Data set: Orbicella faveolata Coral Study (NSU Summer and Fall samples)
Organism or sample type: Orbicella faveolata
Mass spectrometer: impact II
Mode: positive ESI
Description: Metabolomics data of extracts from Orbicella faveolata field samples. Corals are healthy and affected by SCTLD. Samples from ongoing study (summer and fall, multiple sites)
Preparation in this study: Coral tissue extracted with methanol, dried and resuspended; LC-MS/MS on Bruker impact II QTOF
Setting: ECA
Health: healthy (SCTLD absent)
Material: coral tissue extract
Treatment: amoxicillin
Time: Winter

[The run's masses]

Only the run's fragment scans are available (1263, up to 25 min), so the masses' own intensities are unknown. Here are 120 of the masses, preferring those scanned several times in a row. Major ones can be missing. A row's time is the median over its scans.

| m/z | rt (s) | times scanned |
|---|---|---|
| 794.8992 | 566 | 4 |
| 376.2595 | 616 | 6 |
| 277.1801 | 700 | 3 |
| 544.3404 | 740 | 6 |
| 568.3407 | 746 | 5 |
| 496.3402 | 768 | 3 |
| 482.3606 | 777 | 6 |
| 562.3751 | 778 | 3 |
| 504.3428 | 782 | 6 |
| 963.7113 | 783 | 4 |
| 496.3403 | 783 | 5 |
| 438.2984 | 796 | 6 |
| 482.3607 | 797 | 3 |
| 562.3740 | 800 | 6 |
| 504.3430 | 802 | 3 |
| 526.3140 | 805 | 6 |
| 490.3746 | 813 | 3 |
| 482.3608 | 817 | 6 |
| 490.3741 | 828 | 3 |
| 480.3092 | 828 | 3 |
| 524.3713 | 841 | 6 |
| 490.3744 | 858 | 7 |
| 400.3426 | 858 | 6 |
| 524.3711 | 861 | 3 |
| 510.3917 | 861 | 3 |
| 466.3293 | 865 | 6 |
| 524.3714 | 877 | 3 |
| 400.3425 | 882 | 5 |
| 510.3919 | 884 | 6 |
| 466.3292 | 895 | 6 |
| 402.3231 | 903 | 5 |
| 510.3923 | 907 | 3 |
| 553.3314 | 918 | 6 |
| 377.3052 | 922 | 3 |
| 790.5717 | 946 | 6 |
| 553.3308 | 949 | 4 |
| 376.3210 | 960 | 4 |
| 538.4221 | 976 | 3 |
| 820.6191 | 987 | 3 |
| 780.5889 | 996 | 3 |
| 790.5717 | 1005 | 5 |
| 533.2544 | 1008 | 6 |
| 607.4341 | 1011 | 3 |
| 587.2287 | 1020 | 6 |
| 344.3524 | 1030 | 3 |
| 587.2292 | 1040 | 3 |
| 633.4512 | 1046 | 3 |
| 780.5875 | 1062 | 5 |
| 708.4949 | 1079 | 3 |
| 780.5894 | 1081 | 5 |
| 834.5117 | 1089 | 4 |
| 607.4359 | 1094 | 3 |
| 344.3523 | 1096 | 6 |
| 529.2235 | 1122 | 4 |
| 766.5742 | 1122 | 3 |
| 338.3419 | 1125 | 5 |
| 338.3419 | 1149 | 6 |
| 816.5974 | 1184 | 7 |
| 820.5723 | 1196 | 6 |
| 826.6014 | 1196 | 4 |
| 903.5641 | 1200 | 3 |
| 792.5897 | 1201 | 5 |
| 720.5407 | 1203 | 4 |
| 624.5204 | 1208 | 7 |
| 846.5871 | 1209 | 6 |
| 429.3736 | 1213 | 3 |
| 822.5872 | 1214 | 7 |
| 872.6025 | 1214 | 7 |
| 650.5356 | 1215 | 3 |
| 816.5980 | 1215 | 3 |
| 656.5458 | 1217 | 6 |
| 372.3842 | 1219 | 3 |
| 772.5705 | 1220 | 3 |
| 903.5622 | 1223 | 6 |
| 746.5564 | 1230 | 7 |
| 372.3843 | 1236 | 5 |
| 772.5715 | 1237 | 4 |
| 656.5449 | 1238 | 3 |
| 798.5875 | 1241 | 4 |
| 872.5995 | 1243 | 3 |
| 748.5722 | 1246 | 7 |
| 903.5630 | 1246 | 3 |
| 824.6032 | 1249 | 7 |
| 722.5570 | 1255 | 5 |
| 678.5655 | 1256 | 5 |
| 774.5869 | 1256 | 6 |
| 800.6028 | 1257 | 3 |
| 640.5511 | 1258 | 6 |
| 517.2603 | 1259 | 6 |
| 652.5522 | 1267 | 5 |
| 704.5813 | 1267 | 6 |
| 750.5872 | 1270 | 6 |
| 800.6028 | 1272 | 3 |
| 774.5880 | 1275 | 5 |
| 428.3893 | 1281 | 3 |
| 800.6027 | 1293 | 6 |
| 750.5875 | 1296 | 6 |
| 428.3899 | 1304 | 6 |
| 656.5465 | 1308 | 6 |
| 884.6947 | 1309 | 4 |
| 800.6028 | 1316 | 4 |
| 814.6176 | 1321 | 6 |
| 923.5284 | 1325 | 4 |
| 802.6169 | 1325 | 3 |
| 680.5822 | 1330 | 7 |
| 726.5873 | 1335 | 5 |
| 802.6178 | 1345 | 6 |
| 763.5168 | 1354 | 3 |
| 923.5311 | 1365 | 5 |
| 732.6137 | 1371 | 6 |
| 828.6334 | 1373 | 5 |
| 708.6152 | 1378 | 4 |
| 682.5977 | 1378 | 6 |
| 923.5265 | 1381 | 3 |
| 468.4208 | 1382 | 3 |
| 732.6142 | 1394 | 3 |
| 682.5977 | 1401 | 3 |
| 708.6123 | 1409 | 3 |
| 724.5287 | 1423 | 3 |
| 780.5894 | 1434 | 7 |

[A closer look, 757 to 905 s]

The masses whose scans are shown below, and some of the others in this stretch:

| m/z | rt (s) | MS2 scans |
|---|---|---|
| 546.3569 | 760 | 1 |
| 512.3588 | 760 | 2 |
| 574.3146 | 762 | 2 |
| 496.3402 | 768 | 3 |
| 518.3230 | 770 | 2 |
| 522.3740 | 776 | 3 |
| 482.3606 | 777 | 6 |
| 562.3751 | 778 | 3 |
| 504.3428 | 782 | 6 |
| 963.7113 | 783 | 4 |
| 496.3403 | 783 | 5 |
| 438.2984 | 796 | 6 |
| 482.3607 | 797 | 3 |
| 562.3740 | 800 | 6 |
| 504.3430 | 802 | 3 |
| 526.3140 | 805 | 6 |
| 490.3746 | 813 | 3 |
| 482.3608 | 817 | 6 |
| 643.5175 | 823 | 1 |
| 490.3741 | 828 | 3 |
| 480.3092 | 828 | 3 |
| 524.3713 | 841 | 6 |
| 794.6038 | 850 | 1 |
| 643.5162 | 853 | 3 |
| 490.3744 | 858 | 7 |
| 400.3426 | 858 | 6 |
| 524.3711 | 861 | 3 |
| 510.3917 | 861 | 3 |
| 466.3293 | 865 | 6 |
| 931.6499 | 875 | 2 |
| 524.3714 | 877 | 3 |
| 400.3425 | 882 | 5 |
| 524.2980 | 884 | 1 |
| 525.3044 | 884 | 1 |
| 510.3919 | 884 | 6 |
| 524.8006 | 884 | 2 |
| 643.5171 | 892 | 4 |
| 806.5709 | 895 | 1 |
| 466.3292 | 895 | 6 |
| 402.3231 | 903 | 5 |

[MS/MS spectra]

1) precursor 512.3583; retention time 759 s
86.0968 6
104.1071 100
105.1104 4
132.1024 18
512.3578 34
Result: [M+H]+ of C28H49NO7; a weak lead is LDGCC 18:3, CCC=CCC=CCC=CCCCCCCCC(=O)OCC(O)COC(OCC[N+](C)(C)C)C(=O)[O-] or something close to it. This scan alone may not settle the call.
Candidates for C28H49NO7 [M+H]+, with the chance of each:
- 0.25 LDGCC 18:3, CCC=CCC=CCC=CCCCCCCCC(=O)OCC(O)COC(OCC[N+](C)(C)C)C(=O)[O-]
- 0.75 not listed
Peaks:
- m/z 86.0968 C5H12N+
- m/z 104.1071 C5H14NO+
- m/z 132.1024 C6H14NO2+
- m/z 512.3578 C28H50NO7+ precursor

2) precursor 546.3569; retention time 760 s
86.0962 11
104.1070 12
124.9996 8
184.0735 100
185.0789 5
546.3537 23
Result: Level 3: LPC 20:3 | C28H52NO7P | [M+H]+.
Peaks:
- m/z 86.0962 C5H12N+
- m/z 104.1070 C5H14NO+
- m/z 124.9996 C2H6O4P+
- m/z 546.3537 C28H53NO7P+ precursor

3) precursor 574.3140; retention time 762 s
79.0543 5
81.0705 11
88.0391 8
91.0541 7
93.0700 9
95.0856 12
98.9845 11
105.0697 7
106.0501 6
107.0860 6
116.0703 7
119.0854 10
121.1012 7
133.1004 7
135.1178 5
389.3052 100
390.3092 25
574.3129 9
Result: Composition C28H49NO9P+; not identified further. Class: Glycerophospholipids.
Peaks:
- m/z 79.0543 C6H7+
- m/z 81.0705 C6H9+
- m/z 88.0391 C3H6NO2+
- m/z 91.0541 C7H7+
- m/z 93.0700 C7H9+
- m/z 95.0856 C7H11+
- m/z 98.9845 H4O4P+
- m/z 105.0697 C8H9+
- m/z 106.0501 C3H8NO3+
- m/z 107.0860 C8H11+
- m/z 116.0703 C5H10NO2+
- m/z 119.0854 C9H11+
- m/z 121.1012 C9H13+
- m/z 133.1004 C10H13+
- m/z 389.3052 C25H41O3+ loss of C3H8NO6P
- m/z 574.3129 C28H49NO9P+ precursor

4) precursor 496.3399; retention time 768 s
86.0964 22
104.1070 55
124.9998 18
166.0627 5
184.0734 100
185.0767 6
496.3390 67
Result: Fragments are those of a lysophosphatidylcholine. Mass fits LPC 16:0, C24H50NO7P, as [M+H]+. Branching and the place of the chain on the backbone are not determined.
Peaks:
- m/z 86.0964 C5H12N+
- m/z 104.1070 C5H14NO+
- m/z 124.9998 C2H6O4P+
- m/z 166.0627 C5H13NO3P+
- m/z 496.3390 C24H51NO7P+ precursor

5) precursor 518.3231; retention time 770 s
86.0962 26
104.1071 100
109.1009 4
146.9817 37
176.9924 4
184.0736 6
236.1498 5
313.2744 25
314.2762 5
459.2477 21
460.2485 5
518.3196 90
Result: Elutes with scan 4, and the two masses fit one molecule, C24H50NO7P, as [M+H]+ there and [M+Na]+ here. [M+Na]+ of LPC 16:0, C24H50NO7P; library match, given at the level the spectrum supports.
Peaks:
- m/z 86.0962 C5H12N+
- m/z 104.1071 C5H14NO+
- m/z 109.1009 C8H13+
- m/z 146.9817 C2H5NaO4P+
- m/z 176.9924 C3H7NaO5P+
- m/z 313.2744 C19H37O3+
- m/z 459.2477 C21H41NaO7P+ loss of C3H9N
- m/z 518.3196 C24H50NNaO7P+ precursor

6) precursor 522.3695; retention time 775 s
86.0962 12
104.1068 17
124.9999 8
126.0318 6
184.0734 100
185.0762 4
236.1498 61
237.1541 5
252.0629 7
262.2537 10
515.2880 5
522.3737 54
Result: Low-mass fragments fit 104.1068 C5H14NO+, 86.0962 C5H12N+. Often a marker: 104.1068 (choline); isomers are possible. No formula scored well. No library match.

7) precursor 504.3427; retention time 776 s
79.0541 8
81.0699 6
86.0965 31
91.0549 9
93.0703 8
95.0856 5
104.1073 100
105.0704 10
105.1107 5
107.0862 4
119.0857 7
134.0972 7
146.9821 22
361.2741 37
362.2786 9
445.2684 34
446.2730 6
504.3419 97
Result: Tentatively the lipid LPC O-16:0 (C24H52NO6P, [M+Na]+).
Peaks:
- m/z 79.0541 C6H7+
- m/z 81.0699 C6H9+
- m/z 86.0965 C5H12N+
- m/z 91.0549 C7H7+
- m/z 93.0703 C7H9+
- m/z 95.0856 C7H11+
- m/z 104.1073 C5H14NO+
- m/z 105.0704 C8H9+
- m/z 107.0862 C8H11+
- m/z 119.0857 C9H11+
- m/z 134.0972 C9H12N+
- m/z 146.9821 C2H5NaO4P+
- m/z 361.2741 C23H37O3+
- m/z 445.2684 C21H43NaO6P+ loss of C3H9N
- m/z 504.3419 C24H52NNaO6P+ precursor

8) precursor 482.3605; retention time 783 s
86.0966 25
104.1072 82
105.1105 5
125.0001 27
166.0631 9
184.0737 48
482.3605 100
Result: Comes out with scan 7, and the two masses fit one molecule, C24H52NO6P, as [M+Na]+ there and [M+H]+ here. LPC O-16:0, C24H52NO6P, [M+H]+ (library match). Compound class: ether lysophosphatidylcholine.
Peaks:
- m/z 86.0966 C5H12N+
- m/z 104.1072 C5H14NO+
- m/z 125.0001 C2H6O4P+
- m/z 166.0631 C5H13NO3P+
- m/z 482.3605 C24H53NO6P+ precursor

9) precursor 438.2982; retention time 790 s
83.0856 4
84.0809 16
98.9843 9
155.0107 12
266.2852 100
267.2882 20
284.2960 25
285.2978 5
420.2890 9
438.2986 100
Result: Lipid LPE O-16:1 (C21H44NO6P, [M+H]+), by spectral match.
Peaks:
- m/z 83.0856 C6H11+
- m/z 84.0809 C5H10N+
- m/z 98.9843 H4O4P+
- m/z 155.0107 C3H8O5P+
- m/z 266.2852 C18H36N+ loss of C3H9O6P
- m/z 284.2960 C18H38NO+ loss of C3H7O5P
- m/z 420.2890 C21H43NO5P+ loss of H2O
- m/z 438.2986 C21H45NO6P+ precursor

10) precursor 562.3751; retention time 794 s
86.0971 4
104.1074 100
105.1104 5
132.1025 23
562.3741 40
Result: [M+H]+ of C32H51NO7; a weak lead is LDGCC 22:6, CCC=CCC=CCC=CCC=CCC=CCC=CCCC(=O)OCC(O)COC(OCC[N+](C)(C)C)C(=O)[O-] or something close to it.
Peaks:
- m/z 86.0971 C5H12N+
- m/z 104.1074 C5H14NO+
- m/z 132.1025 C6H14NO2+
- m/z 562.3741 C32H52NO7+ precursor

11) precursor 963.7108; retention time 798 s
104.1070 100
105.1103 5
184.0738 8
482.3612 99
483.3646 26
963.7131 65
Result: This mass peaks at the same time as that of scan 7, and together they fit one molecule, C24H52NO6P, as [M+Na]+ there and [2M+H]+ here. The ion is then C48H105N2O12P2+.
Peaks:
- m/z 104.1070 C5H14NO+
- m/z 963.7131 C48H105N2O12P2+ precursor

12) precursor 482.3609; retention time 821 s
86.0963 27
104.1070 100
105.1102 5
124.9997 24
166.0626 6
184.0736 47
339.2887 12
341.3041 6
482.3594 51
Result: C24H52NO6P, seen as [M+H]+: LPC O-16:0.
Peaks:
- m/z 86.0963 C5H12N+
- m/z 104.1070 C5H14NO+
- m/z 124.9997 C2H6O4P+
- m/z 166.0626 C5H13NO3P+
- m/z 482.3594 C24H53NO6P+ precursor

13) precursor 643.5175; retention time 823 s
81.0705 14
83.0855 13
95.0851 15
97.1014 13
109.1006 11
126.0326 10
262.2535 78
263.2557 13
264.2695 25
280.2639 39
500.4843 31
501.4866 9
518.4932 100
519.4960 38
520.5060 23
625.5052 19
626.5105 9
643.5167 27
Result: Likely formula C36H71N2O5P ([M+H]+, ion C36H72N2O5P+).
Candidates for C36H71N2O5P [M+H]+, with the chance of each:
- 0.57 CCCCCCCCCC=CCCC=CC(O)C(COP(=O)(O)CCN)NC(=O)CCCCCCCCCCCCCCC
- 0.43 not listed
Peaks:
- m/z 81.0705 C6H9+
- m/z 83.0855 C6H11+
- m/z 95.0851 C7H11+
- m/z 97.1014 C7H13+
- m/z 109.1006 C8H13+
- m/z 262.2535 C18H32N+
- m/z 264.2695 C18H34N+
- m/z 280.2639 C18H34NO+
- m/z 500.4843 C34H62NO+
- m/z 518.4932 C34H64NO2+ loss of C2H8NO3P
- m/z 520.5060 C34H66NO2+ loss of C2H6NO3P
- m/z 625.5052 C36H70N2O4P+ loss of H2O
- m/z 643.5167 C36H72N2O5P+ precursor

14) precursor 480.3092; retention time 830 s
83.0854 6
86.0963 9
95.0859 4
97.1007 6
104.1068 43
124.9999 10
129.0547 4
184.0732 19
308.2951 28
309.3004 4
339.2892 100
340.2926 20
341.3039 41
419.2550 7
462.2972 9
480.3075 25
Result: Composition C23H47NO7P+; not identified further. Class: Glycerophospholipids.
Peaks:
- m/z 83.0854 C6H11+
- m/z 86.0963 C5H12N+
- m/z 95.0859 C7H11+
- m/z 97.1007 C7H13+
- m/z 104.1068 C5H14NO+
- m/z 124.9999 C2H6O4P+
- m/z 129.0547 C6H9O3+
- m/z 308.2951 C20H38NO+ loss of C3H9O6P
- m/z 339.2892 C21H39O3+ loss of C2H8NO4P
- m/z 341.3039 C21H41O3+ loss of C2H6NO4P
- m/z 419.2550 C21H40O6P+ loss of C2H7NO
- m/z 462.2972 C23H45NO6P+ loss of H2O
- m/z 480.3075 C23H47NO7P+ precursor

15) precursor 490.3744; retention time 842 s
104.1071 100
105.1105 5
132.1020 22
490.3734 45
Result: [M+H]+ of C26H51NO7; probably LDGCC 16:0, CCCCCCCCCCCCCCCC(=O)OCC(O)COC(OCC[N+](C)(C)C)C(=O)[O-] or a near isomer.
Peaks:
- m/z 104.1071 C5H14NO+
- m/z 132.1020 C6H14NO2+
- m/z 490.3734 C26H52NO7+ precursor

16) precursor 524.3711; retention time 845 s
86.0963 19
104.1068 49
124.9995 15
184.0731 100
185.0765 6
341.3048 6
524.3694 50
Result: Level 3: LPC 18:0 | C26H54NO7P | [M+H]+.
Peaks:
- m/z 86.0963 C5H12N+
- m/z 104.1068 C5H14NO+
- m/z 124.9995 C2H6O4P+
- m/z 341.3048 C21H41O3+ loss of C5H14NO4P
- m/z 524.3694 C26H55NO7P+ precursor

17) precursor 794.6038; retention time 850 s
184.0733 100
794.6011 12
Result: ether phosphatidylcholine; PC O-38:5; C46H84NO7P; [M+H]+.

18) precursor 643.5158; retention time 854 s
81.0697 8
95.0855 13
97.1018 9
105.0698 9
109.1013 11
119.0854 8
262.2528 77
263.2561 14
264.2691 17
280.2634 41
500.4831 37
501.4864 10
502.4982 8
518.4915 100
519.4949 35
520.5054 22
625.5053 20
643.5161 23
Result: [M+H]+ of C36H71N2O5P; a weak lead is CCCCCCCCCC=CCCC=CC(O)C(COP(=O)(O)CCN)NC(=O)CCCCCCCCCCCCCCC or something close to it.
Peaks:
- m/z 81.0697 C6H9+
- m/z 95.0855 C7H11+
- m/z 97.1018 C7H13+
- m/z 105.0698 C8H9+
- m/z 109.1013 C8H13+
- m/z 119.0854 C9H11+
- m/z 262.2528 C18H32N+
- m/z 264.2691 C18H34N+
- m/z 280.2634 C18H34NO+
- m/z 500.4831 C34H62NO+
- m/z 502.4982 C34H64NO+ loss of C2H8NO4P
- m/z 518.4915 C34H64NO2+ loss of C2H8NO3P
- m/z 520.5054 C34H66NO2+ loss of C2H6NO3P
- m/z 625.5053 C36H70N2O4P+ loss of H2O
- m/z 643.5161 C36H72N2O5P+ precursor

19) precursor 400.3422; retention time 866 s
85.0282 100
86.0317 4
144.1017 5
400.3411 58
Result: [M+H]+ of CAR 16:0, C23H45NO4 (rule-based lipid annotation). Branching and the place of the chain on the backbone are not determined.
Peaks:
- m/z 85.0282 C4H5O2+
- m/z 144.1017 C7H14NO2+
- m/z 400.3411 C23H46NO4+ precursor

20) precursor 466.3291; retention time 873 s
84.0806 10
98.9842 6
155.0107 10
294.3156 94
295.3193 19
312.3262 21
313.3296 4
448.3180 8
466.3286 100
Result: Composition C23H49NO6P+; not identified further. Class: Glycerophospholipids.
Peaks:
- m/z 84.0806 C5H10N+
- m/z 98.9842 H4O4P+
- m/z 155.0107 C3H8O5P+
- m/z 294.3156 C20H40N+ loss of C3H9O6P
- m/z 312.3262 C20H42NO+ loss of C3H7O5P
- m/z 448.3180 C23H47NO5P+ loss of H2O
- m/z 466.3286 C23H49NO6P+ precursor

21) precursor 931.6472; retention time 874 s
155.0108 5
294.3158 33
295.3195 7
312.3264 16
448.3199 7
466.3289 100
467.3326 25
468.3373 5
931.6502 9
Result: Ion formula probably C46H97N2O12P2+.
Peaks:
- m/z 155.0108 C3H8O5P+
- m/z 294.3158 C20H40N+
- m/z 312.3264 C20H42NO+
- m/z 931.6502 C46H97N2O12P2+ precursor

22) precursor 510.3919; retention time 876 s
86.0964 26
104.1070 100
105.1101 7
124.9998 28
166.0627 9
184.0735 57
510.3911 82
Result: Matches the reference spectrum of LPC O-18:0: C26H56NO6P, ion [M+H]+. Class: ether lysophosphatidylcholine.
Peaks:
- m/z 86.0964 C5H12N+
- m/z 104.1070 C5H14NO+
- m/z 124.9998 C2H6O4P+
- m/z 166.0627 C5H13NO3P+
- m/z 510.3911 C26H57NO6P+ precursor

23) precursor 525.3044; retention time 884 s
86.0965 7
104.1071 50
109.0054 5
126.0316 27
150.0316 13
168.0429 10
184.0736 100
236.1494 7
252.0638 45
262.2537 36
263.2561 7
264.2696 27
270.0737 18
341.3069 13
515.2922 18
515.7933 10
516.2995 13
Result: Low-mass fragments fit 104.1071 C5H14NO+, 86.0965 C5H12N+. Often a marker: 104.1071 (choline); isomers are possible. No formula scored well. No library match.

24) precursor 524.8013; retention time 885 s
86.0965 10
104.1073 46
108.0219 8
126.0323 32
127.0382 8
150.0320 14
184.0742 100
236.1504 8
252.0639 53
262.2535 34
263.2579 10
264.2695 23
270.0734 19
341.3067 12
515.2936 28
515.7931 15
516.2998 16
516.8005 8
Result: Low-mass fragments fit 104.1073 C5H14NO+, 86.0965 C5H12N+. Often a marker: 104.1073 (choline); isomers are possible. No formula scored well. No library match.

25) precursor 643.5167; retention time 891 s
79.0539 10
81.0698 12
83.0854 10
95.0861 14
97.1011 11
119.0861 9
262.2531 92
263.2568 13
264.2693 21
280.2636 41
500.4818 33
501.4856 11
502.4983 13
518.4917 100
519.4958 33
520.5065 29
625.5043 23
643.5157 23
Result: [M+H]+ of C36H71N2O5P; a weak lead is CCCCCCCCCC=CCCC=CC(O)C(COP(=O)(O)CCN)NC(=O)CCCCCCCCCCCCCCC or something close to it.
Peaks:
- m/z 79.0539 C6H7+
- m/z 81.0698 C6H9+
- m/z 83.0854 C6H11+
- m/z 95.0861 C7H11+
- m/z 97.1011 C7H13+
- m/z 119.0861 C9H11+
- m/z 262.2531 C18H32N+
- m/z 264.2693 C18H34N+
- m/z 280.2636 C18H34NO+
- m/z 500.4818 C34H62NO+
- m/z 502.4983 C34H64NO+ loss of C2H8NO4P
- m/z 518.4917 C34H64NO2+ loss of C2H8NO3P
- m/z 520.5065 C34H66NO2+ loss of C2H6NO3P
- m/z 625.5043 C36H70N2O4P+ loss of H2O
- m/z 643.5157 C36H72N2O5P+ precursor

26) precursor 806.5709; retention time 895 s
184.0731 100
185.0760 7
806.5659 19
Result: [M+H]+ of PC 38:6, C46H80NO8P (rule-based lipid annotation). Only the total of carbons and double bonds is known.

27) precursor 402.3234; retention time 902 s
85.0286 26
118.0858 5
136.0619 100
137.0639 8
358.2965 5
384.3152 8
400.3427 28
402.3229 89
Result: Likely formula C23H39N5O ([M+H]+, ion C23H40N5O+).
Candidates for C23H39N5O [M+H]+, with the chance of each:
- 0.20 CCCCCCCCCCCCCCCCCC(=O)Nc1ncnc2nc[nH]c12 (in silico)
- 0.80 not listed
Peaks:
- m/z 136.0619 C5H6N5+
- m/z 358.2965 C21H36N5+ loss of C2H4O
- m/z 402.3229 C23H40N5O+ precursor

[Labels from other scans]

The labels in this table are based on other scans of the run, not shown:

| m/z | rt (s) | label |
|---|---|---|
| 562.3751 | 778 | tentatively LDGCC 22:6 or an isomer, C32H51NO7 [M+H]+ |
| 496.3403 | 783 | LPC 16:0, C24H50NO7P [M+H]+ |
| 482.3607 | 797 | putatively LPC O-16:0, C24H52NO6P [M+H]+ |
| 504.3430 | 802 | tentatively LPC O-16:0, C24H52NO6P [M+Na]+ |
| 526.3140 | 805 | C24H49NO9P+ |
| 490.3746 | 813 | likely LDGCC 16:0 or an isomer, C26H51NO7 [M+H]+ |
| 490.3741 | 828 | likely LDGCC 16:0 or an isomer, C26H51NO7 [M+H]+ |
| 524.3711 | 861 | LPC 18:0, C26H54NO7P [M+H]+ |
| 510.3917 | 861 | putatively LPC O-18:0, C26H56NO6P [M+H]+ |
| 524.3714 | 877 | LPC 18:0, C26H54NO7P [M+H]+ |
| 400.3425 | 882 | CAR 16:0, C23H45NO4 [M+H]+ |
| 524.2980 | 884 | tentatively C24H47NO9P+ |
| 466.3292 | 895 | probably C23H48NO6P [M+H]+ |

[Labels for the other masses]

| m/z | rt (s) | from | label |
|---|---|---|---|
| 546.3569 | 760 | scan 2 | LPC 20:3, C28H52NO7P [M+H]+ |
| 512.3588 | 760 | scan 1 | tentatively LDGCC 18:3 or an isomer, C28H49NO7 [M+H]+ |
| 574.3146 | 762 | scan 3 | C28H49NO9P+ |
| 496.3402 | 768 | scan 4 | LPC 16:0, C24H50NO7P [M+H]+ |
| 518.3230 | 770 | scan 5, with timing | probably [M+Na]+ of the molecule that gives 496.3402 (LPC 16:0) |
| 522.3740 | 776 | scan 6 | unknown |
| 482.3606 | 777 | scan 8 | putatively LPC O-16:0, C24H52NO6P [M+H]+ |
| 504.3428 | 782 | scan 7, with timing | probably [M+Na]+ of the molecule that gives 482.3606 (putatively LPC O-16:0) |
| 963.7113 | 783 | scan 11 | tentatively C48H105N2O12P2+ |
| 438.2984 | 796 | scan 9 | putatively LPE O-16:1, C21H44NO6P [M+H]+ |
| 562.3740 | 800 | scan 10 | tentatively LDGCC 22:6 or an isomer, C32H51NO7 [M+H]+ |
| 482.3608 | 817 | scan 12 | putatively LPC O-16:0, C24H52NO6P [M+H]+ |
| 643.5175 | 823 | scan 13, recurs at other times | probably C36H71N2O5P [M+H]+ (perhaps background, or a peak's tail) |
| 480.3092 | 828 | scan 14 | C23H47NO7P+ |
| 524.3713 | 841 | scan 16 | LPC 18:0, C26H54NO7P [M+H]+ |
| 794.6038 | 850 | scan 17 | PC O-38:5, C46H84NO7P [M+H]+ |
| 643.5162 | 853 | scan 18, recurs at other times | tentatively CCCCCCCCCC=CCCC=CC(O)C(COP(=O)(O)CCN)NC(=O)CCCCCCCCCCCCCCC or an isomer, C36H71N2O5P [M+H]+ (perhaps background, or a peak's tail) |
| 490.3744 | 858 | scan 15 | likely LDGCC 16:0 or an isomer, C26H51NO7 [M+H]+ |
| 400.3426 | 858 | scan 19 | CAR 16:0, C23H45NO4 [M+H]+ |
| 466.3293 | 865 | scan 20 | C23H49NO6P+ |
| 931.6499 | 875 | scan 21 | tentatively C46H97N2O12P2+ |
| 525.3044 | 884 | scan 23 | unknown |
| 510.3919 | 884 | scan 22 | putatively LPC O-18:0, C26H56NO6P [M+H]+ |
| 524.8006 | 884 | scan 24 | unknown |
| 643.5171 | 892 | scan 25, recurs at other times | tentatively CCCCCCCCCC=CCCC=CC(O)C(COP(=O)(O)CCN)NC(=O)CCCCCCCCCCCCCCC or an isomer, C36H71N2O5P [M+H]+ (perhaps background, or a peak's tail) |
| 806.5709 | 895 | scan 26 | PC 38:6, C46H80NO8P [M+H]+ |
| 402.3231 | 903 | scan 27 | probably C23H39N5O [M+H]+ |

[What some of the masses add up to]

- At 768 s, 2 masses probably come from one molecule, LPC 16:0 (C24H50NO7P): 496.3402 [M+H]+ and 518.3230 [M+Na]+.
- At 777 s, 2 masses probably come from one molecule, putatively LPC O-16:0 (C24H52NO6P): 482.3606 [M+H]+ and 504.3428 [M+Na]+.